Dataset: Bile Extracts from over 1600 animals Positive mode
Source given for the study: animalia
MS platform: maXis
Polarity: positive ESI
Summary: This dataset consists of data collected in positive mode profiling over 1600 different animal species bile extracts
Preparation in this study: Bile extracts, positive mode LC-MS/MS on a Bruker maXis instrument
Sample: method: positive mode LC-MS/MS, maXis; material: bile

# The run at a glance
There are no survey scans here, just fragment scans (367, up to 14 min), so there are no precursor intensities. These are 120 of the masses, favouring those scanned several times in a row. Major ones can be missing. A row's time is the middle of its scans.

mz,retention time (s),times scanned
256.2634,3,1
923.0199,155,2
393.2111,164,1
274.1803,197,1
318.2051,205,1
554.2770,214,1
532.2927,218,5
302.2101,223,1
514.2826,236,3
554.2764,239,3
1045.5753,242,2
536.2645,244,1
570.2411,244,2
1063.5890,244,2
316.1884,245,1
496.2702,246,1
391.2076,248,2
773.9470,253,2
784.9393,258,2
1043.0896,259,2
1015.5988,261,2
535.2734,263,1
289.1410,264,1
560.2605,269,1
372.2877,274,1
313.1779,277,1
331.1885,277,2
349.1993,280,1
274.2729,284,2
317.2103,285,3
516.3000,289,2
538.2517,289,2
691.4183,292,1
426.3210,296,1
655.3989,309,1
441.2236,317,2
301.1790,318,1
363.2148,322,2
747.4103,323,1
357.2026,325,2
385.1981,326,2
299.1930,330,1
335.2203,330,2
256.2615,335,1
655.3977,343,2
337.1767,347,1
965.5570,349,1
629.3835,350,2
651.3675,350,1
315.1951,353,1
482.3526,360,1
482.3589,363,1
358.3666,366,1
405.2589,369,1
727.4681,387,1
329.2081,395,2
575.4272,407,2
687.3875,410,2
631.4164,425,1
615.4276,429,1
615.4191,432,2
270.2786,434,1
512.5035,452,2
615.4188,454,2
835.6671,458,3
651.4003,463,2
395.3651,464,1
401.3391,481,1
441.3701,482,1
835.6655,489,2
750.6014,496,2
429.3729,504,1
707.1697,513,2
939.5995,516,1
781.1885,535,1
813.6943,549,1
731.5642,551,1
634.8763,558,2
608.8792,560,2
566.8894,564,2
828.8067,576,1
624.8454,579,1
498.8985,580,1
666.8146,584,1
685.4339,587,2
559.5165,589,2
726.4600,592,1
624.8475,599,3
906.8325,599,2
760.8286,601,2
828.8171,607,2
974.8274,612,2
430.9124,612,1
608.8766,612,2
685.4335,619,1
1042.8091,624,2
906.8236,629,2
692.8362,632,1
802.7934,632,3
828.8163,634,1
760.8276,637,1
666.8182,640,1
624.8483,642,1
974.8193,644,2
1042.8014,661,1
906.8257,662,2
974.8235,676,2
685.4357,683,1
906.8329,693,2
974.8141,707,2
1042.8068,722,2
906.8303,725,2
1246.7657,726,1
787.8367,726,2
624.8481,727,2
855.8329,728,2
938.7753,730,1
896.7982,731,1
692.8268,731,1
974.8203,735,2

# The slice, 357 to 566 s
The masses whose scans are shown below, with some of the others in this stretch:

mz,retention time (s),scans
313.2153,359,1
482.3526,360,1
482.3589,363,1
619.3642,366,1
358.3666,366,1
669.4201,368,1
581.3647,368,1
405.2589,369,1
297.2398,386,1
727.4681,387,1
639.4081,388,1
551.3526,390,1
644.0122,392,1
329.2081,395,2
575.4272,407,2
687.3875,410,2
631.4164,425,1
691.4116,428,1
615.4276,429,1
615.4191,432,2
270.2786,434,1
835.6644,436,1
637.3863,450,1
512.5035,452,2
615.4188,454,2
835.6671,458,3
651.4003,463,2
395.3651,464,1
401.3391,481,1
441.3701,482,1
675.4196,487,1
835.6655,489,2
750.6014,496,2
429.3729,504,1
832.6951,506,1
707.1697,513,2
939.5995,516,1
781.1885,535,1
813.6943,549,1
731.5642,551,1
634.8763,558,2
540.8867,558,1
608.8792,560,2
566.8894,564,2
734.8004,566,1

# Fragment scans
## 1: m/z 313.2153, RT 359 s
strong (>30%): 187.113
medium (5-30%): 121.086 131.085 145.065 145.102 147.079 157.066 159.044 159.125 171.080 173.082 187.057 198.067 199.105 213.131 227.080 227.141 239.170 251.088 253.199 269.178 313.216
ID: C21H29O2+; most likely C21H28O2 as [M+H]+. No structure assigned.
Peaks:
  131.085 C10H11+
  145.065 C10H9O+
  145.102 C11H13+
  147.079 C10H11O+
  159.044 C10H7O2+
  171.080 C12H11O+
  187.113 C13H15O+
  227.141 C16H19O+ (C5H10O lost)
  313.216 C21H29O2+ precursor
Structure candidates for C21H28O2 [M+H]+, most likely first:
  C=C(O)C1(C)CCCC2(C)c3ccc(C(C)C)cc3C(=O)CC12 (0.16)
  something else (0.84)

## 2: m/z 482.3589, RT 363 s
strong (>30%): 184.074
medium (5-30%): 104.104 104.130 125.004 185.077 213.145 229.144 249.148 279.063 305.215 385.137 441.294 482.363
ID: C24H53NO6P+; most likely C24H52NO6P as [M+H]+. No structure assigned. This scan alone may not settle the call.
Peaks:
  249.148 C15H21O3+
  482.363 C24H53NO6P+ precursor

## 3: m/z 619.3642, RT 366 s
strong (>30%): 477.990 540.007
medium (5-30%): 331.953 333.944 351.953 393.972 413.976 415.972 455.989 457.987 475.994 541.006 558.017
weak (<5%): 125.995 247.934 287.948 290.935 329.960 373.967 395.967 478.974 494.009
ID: Tentative composition C33H54NaO9+. The selected precursor is its M+2 isotope peak.

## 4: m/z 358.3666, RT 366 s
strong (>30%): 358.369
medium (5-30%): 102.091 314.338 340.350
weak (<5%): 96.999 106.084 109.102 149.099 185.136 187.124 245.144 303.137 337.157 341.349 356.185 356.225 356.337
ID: Composition C22H48NO2+; not identified further. This scan alone may not settle the call.

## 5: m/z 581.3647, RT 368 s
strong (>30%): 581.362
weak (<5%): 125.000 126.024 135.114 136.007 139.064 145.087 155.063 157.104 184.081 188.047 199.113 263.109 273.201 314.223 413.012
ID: Composition C30H54NaO9+; not identified further. This ion alone may not settle the call.

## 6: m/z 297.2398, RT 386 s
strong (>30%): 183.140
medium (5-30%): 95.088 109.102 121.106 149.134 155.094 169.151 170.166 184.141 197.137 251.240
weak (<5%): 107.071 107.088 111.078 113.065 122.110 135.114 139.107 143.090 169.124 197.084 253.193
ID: Tentative composition C18H33O3+. This scan alone may not settle the call.

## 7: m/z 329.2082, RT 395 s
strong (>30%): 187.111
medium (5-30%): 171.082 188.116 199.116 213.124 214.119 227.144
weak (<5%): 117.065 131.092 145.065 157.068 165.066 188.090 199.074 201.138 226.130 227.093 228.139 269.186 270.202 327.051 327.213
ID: Tentative composition C19H30NaO3+. This ion alone may not settle the call.
Peaks:
  187.111 C13H15O+
  213.124 C13H18NaO+
  227.144 C16H19O+
  269.186 C17H26NaO+ (C2H4O2 lost)

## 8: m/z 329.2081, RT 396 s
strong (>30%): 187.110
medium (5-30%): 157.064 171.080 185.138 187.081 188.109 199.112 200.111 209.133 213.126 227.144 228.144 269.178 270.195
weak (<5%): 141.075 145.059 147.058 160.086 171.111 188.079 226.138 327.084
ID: Tentative composition C21H29O3+. This scan alone may not settle the call. Much of the strong signal is not assigned to this ion.

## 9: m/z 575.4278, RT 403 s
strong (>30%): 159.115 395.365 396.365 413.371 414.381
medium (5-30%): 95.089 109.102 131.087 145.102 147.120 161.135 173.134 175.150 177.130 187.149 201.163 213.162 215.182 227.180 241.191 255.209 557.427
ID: Tentative composition C35H59O6+.
Peaks:
  109.102 C8H13+
  145.102 C11H13+
  159.115 C12H15+
  187.149 C14H19+
  201.163 C15H21+
  213.162 C16H21+
  227.180 C17H23+
  255.209 C19H27+
  395.365 C29H47+

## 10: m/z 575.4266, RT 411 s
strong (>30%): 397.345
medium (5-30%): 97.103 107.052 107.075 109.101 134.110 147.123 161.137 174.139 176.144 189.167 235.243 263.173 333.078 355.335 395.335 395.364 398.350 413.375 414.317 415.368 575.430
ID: Tentative composition C35H59O6+. This scan alone may not settle the call.
Peaks:
  109.101 C8H13+
  235.243 C17H31+
  355.335 C26H43+
  395.364 C29H47+
  397.345 C28H45O+
  413.375 C29H49O+
  575.430 C35H59O6+ precursor

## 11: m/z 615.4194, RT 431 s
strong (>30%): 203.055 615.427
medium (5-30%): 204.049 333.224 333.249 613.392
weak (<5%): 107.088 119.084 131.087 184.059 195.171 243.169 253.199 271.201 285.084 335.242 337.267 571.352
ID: Tentative composition C31H62NNaO7P+. The selected precursor is its M+1 isotope peak.

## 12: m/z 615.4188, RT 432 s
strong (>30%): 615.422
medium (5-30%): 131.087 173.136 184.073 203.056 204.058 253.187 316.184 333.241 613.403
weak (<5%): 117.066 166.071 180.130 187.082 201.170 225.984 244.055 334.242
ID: Likely the lipid LPC 23:1 (C31H62NO7P, [M+Na]+). The selected precursor is its M+1 isotope peak.

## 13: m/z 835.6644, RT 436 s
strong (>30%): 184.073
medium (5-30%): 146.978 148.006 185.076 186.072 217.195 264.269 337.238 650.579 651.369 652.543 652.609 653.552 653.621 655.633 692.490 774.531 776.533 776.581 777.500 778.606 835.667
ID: C49H92N2O6P+; most likely C49H91N2O6P as [M+H]+. No structure assigned.
Peaks:
  184.073 C5H15NO4P+
  217.195 C16H25+
  264.269 C18H34N+
  650.579 C37H81NO5P+
  652.543 C39H75NO4P+
  778.606 C46H85NO6P+ (C3H7N lost)
  835.667 C49H92N2O6P+ precursor

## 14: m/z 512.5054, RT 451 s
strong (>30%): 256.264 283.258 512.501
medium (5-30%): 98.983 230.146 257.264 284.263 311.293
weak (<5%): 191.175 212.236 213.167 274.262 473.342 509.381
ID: Composition C32H66NO3+; not identified further. This scan alone may not settle the call.

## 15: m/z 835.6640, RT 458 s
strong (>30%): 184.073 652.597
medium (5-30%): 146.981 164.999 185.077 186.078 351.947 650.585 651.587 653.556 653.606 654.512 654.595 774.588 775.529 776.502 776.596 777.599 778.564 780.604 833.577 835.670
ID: Composition C47H93N2NaO6P+; not identified further.
Peaks:
  654.512 C36H74NNaO5P+
  776.596 C44H84NNaO6P+ (C3H9N lost)
  835.670 C47H93N2NaO6P+ precursor

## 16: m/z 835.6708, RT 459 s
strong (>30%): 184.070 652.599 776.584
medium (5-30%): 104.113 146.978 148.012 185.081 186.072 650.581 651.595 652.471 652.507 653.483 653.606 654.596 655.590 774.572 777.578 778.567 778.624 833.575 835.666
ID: Composition C47H93N2NaO6P+; not identified further.

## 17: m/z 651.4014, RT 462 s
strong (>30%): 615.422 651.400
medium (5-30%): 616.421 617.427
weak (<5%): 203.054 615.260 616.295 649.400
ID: C35H61ClNaO7+; most likely C35H61ClO7 as [M+Na]+. No structure assigned.
Peaks:
  615.422 C35H60NaO7+ (HCl lost)
  651.400 C35H61ClNaO7+ precursor
Structure candidates for C35H61ClO7 [M+Na]+, most likely first:
  CCC(CCC(C)C1CCC2C3CC(Cl)C4(O)CC(OC5OC(CO)C(O)C(O)C5O)CCC4(C)C3CCC12C)C(C)C (0.46)
  something else (0.54)

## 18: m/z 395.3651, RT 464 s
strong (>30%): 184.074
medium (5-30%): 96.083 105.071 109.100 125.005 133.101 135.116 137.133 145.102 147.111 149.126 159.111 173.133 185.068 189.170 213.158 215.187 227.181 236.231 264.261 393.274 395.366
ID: Small ions: 147.111 C6H15N2O2+, 137.133 C10H17+, 133.101 C10H13+. Candidate ion formulas, none certain: C24H47N2O2+, score 0.12.

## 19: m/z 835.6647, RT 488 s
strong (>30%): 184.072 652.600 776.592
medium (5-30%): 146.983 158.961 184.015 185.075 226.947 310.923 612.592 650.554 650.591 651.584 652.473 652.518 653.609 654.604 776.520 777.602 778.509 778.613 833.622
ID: Tentative composition C47H93N2NaO6P+.
Peaks:
  776.592 C44H84NNaO6P+ (C3H9N lost)
  778.613 C44H86NNaO6P+ (C3H7N lost)

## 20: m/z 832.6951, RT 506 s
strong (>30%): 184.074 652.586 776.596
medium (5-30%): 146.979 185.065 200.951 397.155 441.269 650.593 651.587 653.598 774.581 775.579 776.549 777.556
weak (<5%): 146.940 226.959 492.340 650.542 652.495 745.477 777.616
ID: A weak lead: SM 42:1;O3, C47H95N2O7P, [M+H]+. The selected precursor is its M+1 isotope peak.

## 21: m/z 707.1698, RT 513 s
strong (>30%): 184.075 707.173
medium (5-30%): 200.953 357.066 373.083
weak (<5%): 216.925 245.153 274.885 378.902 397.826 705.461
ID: Reads as siloxane background ion. This scan alone may not settle the call.

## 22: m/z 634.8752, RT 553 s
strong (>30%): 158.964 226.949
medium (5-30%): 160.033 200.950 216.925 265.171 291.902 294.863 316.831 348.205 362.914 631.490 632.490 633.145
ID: Reads as salt cluster ion. This scan alone may not settle the call.

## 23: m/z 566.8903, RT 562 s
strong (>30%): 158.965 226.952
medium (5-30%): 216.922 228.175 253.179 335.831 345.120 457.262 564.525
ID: Reads as salt cluster ion.

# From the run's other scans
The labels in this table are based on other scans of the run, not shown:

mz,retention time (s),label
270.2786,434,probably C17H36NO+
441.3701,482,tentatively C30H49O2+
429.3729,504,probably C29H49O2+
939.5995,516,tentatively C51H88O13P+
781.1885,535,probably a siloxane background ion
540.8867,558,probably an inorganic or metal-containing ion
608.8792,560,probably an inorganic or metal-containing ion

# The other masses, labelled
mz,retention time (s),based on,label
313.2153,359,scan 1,probably C21H28O2 [M+H]+
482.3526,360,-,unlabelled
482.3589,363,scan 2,probably C24H52NO6P [M+H]+
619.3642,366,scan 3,perhaps an isotope peak of C33H54NaO9+
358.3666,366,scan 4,probably C22H48NO2+
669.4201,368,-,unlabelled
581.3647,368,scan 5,probably C30H54NaO9+
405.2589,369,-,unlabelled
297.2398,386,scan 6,tentatively C18H33O3+
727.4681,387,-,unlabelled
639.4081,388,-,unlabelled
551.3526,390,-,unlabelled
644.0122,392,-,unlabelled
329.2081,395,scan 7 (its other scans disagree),tentatively C19H30NaO3+
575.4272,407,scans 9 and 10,tentatively C35H59O6+
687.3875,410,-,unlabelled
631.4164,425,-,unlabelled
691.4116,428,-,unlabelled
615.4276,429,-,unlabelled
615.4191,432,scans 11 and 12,perhaps an isotope peak of C31H62NNaO7P+
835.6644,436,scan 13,probably C49H91N2O6P [M+H]+
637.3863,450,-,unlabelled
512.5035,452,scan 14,probably C32H66NO3+
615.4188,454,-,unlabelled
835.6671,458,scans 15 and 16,C47H93N2NaO6P+
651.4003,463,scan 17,probably C35H61ClO7 [M+Na]+
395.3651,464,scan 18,unlabelled
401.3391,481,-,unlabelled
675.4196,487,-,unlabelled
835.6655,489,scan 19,tentatively C47H93N2NaO6P+
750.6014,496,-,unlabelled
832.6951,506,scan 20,perhaps an isotope peak of C47H96N2O7P+
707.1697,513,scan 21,probably a siloxane background ion
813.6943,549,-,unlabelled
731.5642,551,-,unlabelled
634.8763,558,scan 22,probably a salt cluster ion
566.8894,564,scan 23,probably a salt cluster ion
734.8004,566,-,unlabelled